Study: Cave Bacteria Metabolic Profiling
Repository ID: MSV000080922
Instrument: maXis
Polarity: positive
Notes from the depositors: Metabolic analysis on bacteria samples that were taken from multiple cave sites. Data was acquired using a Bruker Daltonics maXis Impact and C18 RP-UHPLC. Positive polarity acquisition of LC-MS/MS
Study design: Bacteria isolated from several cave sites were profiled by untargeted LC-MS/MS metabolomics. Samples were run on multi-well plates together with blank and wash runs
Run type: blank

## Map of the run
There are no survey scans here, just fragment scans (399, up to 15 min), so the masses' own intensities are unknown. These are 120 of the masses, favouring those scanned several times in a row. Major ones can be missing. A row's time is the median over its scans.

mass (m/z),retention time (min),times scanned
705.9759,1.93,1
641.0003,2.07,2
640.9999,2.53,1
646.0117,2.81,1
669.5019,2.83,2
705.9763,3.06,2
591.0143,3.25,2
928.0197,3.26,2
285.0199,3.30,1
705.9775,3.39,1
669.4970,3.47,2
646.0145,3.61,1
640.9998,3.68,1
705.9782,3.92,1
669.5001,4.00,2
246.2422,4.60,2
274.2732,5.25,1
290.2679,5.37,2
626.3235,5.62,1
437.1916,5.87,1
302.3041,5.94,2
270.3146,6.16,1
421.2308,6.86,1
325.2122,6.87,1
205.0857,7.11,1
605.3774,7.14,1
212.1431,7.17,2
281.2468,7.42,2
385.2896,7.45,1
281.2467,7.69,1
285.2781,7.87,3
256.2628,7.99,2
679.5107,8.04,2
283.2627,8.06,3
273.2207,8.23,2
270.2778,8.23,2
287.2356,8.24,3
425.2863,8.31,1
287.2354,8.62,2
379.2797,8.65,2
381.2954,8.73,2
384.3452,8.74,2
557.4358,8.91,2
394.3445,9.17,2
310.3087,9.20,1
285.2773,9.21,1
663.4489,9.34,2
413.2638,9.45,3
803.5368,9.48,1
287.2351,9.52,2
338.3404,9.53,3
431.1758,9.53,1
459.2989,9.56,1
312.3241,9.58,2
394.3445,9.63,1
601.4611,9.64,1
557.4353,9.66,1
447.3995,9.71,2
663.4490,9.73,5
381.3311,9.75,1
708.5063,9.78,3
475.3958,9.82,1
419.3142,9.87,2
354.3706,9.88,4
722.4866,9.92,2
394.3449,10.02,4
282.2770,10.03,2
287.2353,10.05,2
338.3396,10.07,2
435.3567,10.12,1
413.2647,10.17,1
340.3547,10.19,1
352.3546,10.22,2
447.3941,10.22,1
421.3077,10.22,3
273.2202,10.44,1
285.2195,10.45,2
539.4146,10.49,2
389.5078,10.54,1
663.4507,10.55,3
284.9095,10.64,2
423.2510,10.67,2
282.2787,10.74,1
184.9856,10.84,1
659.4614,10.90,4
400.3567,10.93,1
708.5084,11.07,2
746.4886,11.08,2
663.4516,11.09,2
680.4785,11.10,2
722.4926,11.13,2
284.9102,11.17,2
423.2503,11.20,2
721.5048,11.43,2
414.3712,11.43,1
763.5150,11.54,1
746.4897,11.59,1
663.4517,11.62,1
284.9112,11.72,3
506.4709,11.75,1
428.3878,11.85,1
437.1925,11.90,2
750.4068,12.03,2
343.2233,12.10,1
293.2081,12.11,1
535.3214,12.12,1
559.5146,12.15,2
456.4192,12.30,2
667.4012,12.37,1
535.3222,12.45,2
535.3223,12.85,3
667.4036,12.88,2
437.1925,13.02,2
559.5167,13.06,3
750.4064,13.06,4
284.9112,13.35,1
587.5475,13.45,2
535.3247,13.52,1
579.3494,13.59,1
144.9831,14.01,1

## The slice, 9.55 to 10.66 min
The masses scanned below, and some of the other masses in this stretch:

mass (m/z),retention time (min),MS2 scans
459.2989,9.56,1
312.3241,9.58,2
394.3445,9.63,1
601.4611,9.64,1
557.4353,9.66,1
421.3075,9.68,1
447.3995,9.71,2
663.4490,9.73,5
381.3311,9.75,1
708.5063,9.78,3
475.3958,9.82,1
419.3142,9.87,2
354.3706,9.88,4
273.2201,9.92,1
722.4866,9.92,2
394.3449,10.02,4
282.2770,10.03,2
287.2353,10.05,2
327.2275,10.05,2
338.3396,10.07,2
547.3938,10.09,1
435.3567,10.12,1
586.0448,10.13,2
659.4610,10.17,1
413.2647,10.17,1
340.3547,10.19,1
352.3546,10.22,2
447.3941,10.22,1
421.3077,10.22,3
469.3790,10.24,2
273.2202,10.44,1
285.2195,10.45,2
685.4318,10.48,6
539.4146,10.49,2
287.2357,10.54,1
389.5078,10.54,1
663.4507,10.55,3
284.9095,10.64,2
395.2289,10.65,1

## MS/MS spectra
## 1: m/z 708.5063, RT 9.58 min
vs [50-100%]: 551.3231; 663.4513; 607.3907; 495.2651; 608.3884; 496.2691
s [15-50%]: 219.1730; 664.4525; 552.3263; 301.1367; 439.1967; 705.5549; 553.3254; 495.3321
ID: Candidate ion formulas, none certain: C40H70NO9+, score 0.16. Mass differences fit C2H7N to 663.4513.

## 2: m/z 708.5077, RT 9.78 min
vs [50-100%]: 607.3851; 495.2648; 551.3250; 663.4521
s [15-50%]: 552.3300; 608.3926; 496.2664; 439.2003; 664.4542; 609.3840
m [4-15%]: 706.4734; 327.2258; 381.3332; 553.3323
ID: Candidate ion formulas, none certain: C40H70NO9+, score 0.23. Mass differences fit C2H7N to 663.4521.

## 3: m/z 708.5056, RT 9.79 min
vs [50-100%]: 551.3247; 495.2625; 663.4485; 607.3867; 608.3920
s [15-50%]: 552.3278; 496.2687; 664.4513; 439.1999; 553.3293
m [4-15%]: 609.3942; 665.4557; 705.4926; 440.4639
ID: Candidate ion formulas, none certain: C40H70NO9+, score 0.35. Mass differences fit C2H7N to 663.4485.

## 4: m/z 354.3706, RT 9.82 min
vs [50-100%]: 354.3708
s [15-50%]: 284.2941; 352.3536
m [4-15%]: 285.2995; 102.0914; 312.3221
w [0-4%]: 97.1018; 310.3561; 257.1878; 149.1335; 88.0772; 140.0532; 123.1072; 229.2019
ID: C23H48NO+; most likely C23H47NO as [M+H]+. No structure assigned. (p = 0.75).
Peak formulas, by exact mass: 88.0772 C4H10NO+ | 97.1018 C7H13+ | 102.0914 C5H12NO+ | 149.1335 C11H17+ | 284.2941 C18H38NO+ loss of C5H10 | 354.3708 precursor
Candidates for C23H47NO [M+H]+, with the chance of each: amylamine-C18:0, CCCCCCCCCCCCCCCCCC(=O)NCCCCC: 10% | N-(3-methylbutyl)octadecanamide, CCCCCCCCCCCCCCCCCC(=O)NCCC(C)C: 6% | not listed: 84%

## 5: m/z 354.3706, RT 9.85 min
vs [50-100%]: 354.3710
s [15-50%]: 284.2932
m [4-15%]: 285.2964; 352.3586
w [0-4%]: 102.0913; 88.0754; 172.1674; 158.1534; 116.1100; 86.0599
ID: Likely amylamine-C18:0, CCCCCCCCCCCCCCCCCC(=O)NCCCCC or a close isomer (C23H47NO, [M+H]+). (p = 0.75).
Peak formulas, by exact mass: 86.0599 C4H8NO+ | 88.0754 C4H10NO+ | 102.0913 C5H12NO+ | 158.1534 C9H20NO+ | 284.2932 C18H38NO+ loss of C5H10 | 354.3710 precursor
Candidates for C23H47NO [M+H]+, with the chance of each: amylamine-C18:0, CCCCCCCCCCCCCCCCCC(=O)NCCCCC: 25% | N-(3-methylbutyl)octadecanamide, CCCCCCCCCCCCCCCCCC(=O)NCCC(C)C: 12% | not listed: 63%

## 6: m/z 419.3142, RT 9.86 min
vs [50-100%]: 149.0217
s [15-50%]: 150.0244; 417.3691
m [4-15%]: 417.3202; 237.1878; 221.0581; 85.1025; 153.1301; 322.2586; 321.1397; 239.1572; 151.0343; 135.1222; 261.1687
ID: Best ion formula, uncertain: C26H43O4+. A better scan would help confirm this. (p = 0.79).
Peak formulas, by exact mass: 85.1025 C6H13+ | 149.0217 C8H5O3+ | 237.1878 C15H25O2+

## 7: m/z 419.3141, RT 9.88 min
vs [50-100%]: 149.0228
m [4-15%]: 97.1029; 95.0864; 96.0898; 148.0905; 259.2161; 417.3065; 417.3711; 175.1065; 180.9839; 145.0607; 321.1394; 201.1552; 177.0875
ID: Best ion formula, uncertain: C26H43O4+. (p = 0.65).
Peak formulas, by exact mass: 95.0864 C7H11+ | 97.1029 C7H13+ | 149.0228 C8H5O3+

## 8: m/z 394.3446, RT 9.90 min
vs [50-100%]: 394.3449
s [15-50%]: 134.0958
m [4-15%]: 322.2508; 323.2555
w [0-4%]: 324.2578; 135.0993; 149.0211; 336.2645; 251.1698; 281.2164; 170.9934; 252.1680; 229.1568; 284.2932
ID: Tentatively DODPA, CC(C)(C)CC(C)(C)c1ccc(Nc2ccc(C(C)(C)CC(C)(C)C)cc2)cc1 or a related isomer (C28H43N, [M+H]+). A better scan would help confirm this. (p = 0.62).
Peak formulas, by exact mass: 134.0958 C9H12N+ | 322.2508 C23H32N+ loss of C5H12 | 394.3449 precursor
Candidates for C28H43N [M+H]+, with the chance of each: DODPA, CC(C)(C)CC(C)(C)c1ccc(Nc2ccc(C(C)(C)CC(C)(C)C)cc2)cc1: 35% | not listed: 65%

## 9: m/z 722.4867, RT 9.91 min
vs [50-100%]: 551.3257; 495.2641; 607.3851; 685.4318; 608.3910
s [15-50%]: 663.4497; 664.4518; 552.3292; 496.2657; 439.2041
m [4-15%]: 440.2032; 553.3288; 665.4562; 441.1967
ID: Candidate ion formulas, none certain: C40H68NO10+, score 0.11.

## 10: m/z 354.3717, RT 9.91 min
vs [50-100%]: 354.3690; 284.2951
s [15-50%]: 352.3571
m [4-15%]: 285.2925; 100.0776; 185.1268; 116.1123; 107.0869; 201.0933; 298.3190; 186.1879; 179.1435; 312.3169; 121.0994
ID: Composition C23H48NO+; not identified further. A better scan would help confirm this.

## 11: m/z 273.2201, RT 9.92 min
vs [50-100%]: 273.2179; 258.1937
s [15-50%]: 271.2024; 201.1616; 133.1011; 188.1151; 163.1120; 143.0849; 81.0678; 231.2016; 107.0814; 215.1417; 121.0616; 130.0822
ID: Not annotated.

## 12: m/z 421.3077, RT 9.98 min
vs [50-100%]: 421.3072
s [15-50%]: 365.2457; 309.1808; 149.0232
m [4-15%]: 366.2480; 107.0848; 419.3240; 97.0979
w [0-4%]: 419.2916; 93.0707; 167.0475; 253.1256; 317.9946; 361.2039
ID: Mass differences fit C4H8 to 365.2457. Fragments with one fitting formula: 93.0707 C7H9+.

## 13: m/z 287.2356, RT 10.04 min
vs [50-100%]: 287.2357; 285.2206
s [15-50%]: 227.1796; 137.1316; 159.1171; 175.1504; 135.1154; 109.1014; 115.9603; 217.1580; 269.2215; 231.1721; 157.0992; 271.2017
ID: Best ion formula, uncertain: C20H31O+.

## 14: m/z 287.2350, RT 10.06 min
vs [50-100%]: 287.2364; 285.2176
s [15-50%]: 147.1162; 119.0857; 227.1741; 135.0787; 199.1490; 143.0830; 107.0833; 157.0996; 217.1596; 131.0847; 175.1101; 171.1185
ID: Best ion formula, uncertain: C20H31O+. Much of the strong signal is not assigned to this ion.

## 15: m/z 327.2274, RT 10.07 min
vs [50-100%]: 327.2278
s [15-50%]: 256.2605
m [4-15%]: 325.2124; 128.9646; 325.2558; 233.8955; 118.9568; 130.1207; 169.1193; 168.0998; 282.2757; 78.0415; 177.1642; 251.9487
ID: Best ion formula, uncertain: C20H32NaO2+. This ion alone may not settle the call.

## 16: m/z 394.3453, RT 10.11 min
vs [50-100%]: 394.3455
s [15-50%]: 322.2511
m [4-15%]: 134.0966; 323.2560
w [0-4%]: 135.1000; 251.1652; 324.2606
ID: Tentatively DODPA, CC(C)(C)CC(C)(C)c1ccc(Nc2ccc(C(C)(C)CC(C)(C)C)cc2)cc1 (C28H43N, [M+H]+). (p = 0.70). Class: Benzene and substituted derivatives.
Peak formulas, by exact mass: 134.0966 C9H12N+ | 322.2511 C23H32N+ loss of C5H12 | 394.3455 precursor
Candidates for C28H43N [M+H]+, with the chance of each: DODPA, CC(C)(C)CC(C)(C)c1ccc(Nc2ccc(C(C)(C)CC(C)(C)C)cc2)cc1: 70% | CCCCCC(C)(C)c1ccc(Nc2ccc(C(C)(C)CCCCC)cc2)cc1: 12% | CCC(C)(C)C(C)(C)c1ccc(Nc2ccc(C(C)(C)C(C)(C)CC)cc2)cc1: 4% | not listed: 14%

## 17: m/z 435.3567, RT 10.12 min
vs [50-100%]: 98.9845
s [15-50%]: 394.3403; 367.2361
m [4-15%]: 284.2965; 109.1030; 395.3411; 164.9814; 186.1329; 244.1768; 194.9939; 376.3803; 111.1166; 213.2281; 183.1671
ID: Tentatively Tris(2-ethylhexyl)phosphate, CCCCC(CC)COP(=O)(OCC(CC)CCCC)OCC(CC)CCCC (C24H51O4P, [M+H]+). (p = 0.61).
Peak formulas, by exact mass: 98.9845 H4O4P+ | 109.1030 C8H13+ | 111.1166 C8H15+
Candidates for C24H51O4P [M+H]+, with the chance of each: Tris(2-ethylhexyl)phosphate, CCCCC(CC)COP(=O)(OCC(CC)CCCC)OCC(CC)CCCC: 61% | not listed: 39%

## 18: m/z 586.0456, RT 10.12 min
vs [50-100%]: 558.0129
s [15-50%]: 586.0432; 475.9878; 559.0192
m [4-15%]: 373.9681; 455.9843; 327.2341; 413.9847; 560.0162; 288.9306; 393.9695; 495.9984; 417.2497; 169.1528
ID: Mass differences fit C2H4 to 558.0129.

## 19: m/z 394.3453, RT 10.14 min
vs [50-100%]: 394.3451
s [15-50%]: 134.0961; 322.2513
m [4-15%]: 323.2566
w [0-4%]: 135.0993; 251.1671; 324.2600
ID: Tentatively DODPA, CC(C)(C)CC(C)(C)c1ccc(Nc2ccc(C(C)(C)CC(C)(C)C)cc2)cc1 (C28H43N, [M+H]+). (p = 0.69).
Peak formulas, by exact mass: 134.0961 C9H12N+ | 322.2513 C23H32N+ loss of C5H12 | 394.3451 precursor
Candidates for C28H43N [M+H]+, with the chance of each: DODPA, CC(C)(C)CC(C)(C)c1ccc(Nc2ccc(C(C)(C)CC(C)(C)C)cc2)cc1: 69% | CCCCCC(C)(C)c1ccc(Nc2ccc(C(C)(C)CCCCC)cc2)cc1: 12% | CCC(C)(C)C(C)(C)c1ccc(Nc2ccc(C(C)(C)C(C)(C)CC)cc2)cc1: 4% | not listed: 15%

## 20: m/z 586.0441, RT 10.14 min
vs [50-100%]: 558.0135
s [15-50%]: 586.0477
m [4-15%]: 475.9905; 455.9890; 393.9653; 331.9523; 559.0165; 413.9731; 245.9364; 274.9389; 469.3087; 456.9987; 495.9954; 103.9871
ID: Candidate ion formulas, none certain: C15H23N3NaO16P2+, score 0.12. Mass differences fit C2H4 to 558.0135.

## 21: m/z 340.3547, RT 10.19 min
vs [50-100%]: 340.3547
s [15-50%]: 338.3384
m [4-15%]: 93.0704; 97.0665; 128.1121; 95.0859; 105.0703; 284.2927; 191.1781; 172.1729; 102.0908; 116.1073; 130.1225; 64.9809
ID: Candidate ion formulas, none certain: C22H46NO+, score 0.35. Mass differences fit C4H8 to 284.2927. Fragments with one fitting formula: 97.0665 C6H9O+.

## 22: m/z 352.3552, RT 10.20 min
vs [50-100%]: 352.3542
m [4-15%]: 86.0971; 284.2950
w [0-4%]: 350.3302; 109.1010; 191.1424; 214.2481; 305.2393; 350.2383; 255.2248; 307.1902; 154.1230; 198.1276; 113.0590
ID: Mass differences fit C5H8 to 284.2950. Fragments with one fitting formula: 86.0971 C5H12N+. Often a marker: 86.0971 (leucine or isoleucine immonium); isomers are possible.

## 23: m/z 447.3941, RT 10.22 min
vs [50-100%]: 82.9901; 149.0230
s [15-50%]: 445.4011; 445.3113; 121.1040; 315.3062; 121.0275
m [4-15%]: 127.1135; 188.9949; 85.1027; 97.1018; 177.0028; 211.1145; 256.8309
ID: Fragments with one fitting formula: 127.1135 C8H15O+, 97.1018 C7H13+, 85.1027 C6H13+.

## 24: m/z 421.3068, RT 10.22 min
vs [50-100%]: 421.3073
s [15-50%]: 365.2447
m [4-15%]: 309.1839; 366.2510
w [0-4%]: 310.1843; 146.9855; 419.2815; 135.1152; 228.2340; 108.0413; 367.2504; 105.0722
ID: Candidate ion formulas, none certain: C24H41N2O4+, score 0.27. Mass differences fit C4H8 to 365.2447.

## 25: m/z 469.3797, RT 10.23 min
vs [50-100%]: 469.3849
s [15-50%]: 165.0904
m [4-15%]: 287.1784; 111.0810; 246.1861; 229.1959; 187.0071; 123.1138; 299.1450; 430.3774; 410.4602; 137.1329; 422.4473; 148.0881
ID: Candidate ion formulas, none certain: C30H49N2O2+, score 0.17.

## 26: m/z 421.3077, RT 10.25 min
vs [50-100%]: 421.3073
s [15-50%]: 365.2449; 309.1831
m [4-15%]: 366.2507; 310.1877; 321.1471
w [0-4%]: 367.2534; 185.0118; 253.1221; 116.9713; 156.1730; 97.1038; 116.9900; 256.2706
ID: Candidate ion formulas, none certain: C24H41N2O4+, score 0.09. Mass differences fit C4H8 to 365.2449. Fragments with one fitting formula: 156.1730 C10H22N+.

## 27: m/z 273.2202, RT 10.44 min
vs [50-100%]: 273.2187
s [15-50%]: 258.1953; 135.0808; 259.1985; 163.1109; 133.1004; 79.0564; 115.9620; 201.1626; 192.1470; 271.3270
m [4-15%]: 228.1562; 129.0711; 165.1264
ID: Best ion formula, uncertain: C19H29O+. Much of the strong signal is not assigned to this ion.

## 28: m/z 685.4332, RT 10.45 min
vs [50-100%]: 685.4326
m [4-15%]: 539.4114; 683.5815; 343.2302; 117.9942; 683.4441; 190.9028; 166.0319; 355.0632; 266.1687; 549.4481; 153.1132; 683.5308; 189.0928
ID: Composition C42H63NaO4P+; not identified further. This ion alone may not settle the call.

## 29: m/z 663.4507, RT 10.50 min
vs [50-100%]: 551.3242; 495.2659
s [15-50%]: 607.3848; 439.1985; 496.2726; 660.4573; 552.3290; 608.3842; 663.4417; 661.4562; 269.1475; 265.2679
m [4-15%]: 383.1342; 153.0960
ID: Tentatively Tris(2,4-di-tert-butylphenyl)phosphate, CC(C)(C)c1ccc(OP(=O)(Oc2ccc(C(C)(C)C)cc2C(C)(C)C)Oc2ccc(C(C)(C)C)cc2C(C)(C)C)c(C(C)(C)C)c1 or a related isomer (C42H63O4P, [M+H]+).

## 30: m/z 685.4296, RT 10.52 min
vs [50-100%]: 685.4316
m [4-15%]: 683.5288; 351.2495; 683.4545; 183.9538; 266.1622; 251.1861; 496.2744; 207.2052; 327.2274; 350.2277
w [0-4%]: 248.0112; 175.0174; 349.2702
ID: Composition C42H63NaO4P+; not identified further. This ion alone may not settle the call.

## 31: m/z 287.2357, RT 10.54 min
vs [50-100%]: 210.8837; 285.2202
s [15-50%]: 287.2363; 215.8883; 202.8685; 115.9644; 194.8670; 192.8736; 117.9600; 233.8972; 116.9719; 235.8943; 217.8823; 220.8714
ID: Best ion formula, uncertain: C20H31O+. A better scan would help confirm this. Much of the strong signal is not assigned to this ion.

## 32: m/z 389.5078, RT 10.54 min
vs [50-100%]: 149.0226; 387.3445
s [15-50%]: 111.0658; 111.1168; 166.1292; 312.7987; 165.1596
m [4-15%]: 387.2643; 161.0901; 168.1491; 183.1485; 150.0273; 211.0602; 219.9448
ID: Fragments with one fitting formula: 111.1168 C8H15+.

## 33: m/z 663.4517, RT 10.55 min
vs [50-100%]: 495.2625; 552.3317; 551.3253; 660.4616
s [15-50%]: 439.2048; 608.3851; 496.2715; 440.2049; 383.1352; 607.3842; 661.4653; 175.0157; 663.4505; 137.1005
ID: Tentatively Tris(2,4-di-tert-butylphenyl)phosphate, CC(C)(C)c1ccc(OP(=O)(Oc2ccc(C(C)(C)C)cc2C(C)(C)C)Oc2ccc(C(C)(C)C)cc2C(C)(C)C)c(C(C)(C)C)c1 (C42H63O4P, [M+H]+).

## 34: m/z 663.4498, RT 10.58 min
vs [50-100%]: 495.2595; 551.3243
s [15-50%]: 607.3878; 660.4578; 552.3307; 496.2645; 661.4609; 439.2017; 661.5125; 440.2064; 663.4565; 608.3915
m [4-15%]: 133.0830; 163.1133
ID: C42H64O4P+; most likely C42H63O4P as [M+H]+. No structure assigned. Much of the strong signal is not assigned to this ion.

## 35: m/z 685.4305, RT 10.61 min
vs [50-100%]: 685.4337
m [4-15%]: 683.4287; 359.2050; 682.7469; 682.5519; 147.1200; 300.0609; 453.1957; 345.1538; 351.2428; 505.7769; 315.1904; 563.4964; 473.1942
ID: Best ion formula, uncertain: C42H63NaO4P+. This ion alone may not settle the call.

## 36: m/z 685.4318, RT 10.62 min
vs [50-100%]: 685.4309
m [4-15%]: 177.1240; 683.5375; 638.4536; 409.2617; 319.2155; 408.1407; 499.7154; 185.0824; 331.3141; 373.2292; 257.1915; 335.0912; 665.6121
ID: Best ion formula, uncertain: C42H63NaO4P+. This ion alone may not settle the call.

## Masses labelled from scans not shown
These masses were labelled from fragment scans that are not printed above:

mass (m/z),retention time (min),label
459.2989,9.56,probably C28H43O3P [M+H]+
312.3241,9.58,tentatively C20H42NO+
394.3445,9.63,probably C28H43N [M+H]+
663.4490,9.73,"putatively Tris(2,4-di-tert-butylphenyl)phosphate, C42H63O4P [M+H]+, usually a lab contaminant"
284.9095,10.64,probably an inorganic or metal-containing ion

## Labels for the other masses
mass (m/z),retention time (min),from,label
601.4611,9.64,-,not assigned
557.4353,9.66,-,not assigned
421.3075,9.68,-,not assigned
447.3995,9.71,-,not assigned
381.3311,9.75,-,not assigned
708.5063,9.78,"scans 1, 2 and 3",not assigned
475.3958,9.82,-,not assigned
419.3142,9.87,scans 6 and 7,tentatively C26H43O4+
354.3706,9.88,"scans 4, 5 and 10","likely amylamine-C18:0 or an isomer, C23H47NO [M+H]+"
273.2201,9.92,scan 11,not assigned
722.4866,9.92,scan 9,not assigned
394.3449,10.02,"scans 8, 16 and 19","tentatively DODPA or an isomer, C28H43N [M+H]+, usually a lab contaminant"
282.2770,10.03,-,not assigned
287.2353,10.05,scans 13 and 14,tentatively C20H31O+
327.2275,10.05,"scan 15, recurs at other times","tentatively C20H32NaO2+ (perhaps background, or a peak's tail)"
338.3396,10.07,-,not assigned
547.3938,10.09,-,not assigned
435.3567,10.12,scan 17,"tentatively Tris(2-ethylhexyl)phosphate, C24H51O4P [M+H]+, usually a lab contaminant"
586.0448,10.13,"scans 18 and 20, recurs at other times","not assigned (perhaps background, or a peak's tail)"
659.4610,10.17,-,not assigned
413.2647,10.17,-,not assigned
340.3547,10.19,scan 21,not assigned
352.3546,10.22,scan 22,not assigned
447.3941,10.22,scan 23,not assigned
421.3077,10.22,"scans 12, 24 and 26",not assigned
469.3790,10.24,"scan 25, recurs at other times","not assigned (perhaps background, or a peak's tail)"
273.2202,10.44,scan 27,tentatively C19H29O+ (the spectrum may be mixed)
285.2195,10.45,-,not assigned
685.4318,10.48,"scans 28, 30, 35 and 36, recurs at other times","probably C42H63NaO4P+ (perhaps background, or a peak's tail)"
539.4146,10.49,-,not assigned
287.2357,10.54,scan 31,tentatively C20H31O+ (the spectrum may be mixed)
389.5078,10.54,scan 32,not assigned
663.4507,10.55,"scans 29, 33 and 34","tentatively Tris(2,4-di-tert-butylphenyl)phosphate or an isomer, C42H63O4P [M+H]+, usually a lab contaminant"
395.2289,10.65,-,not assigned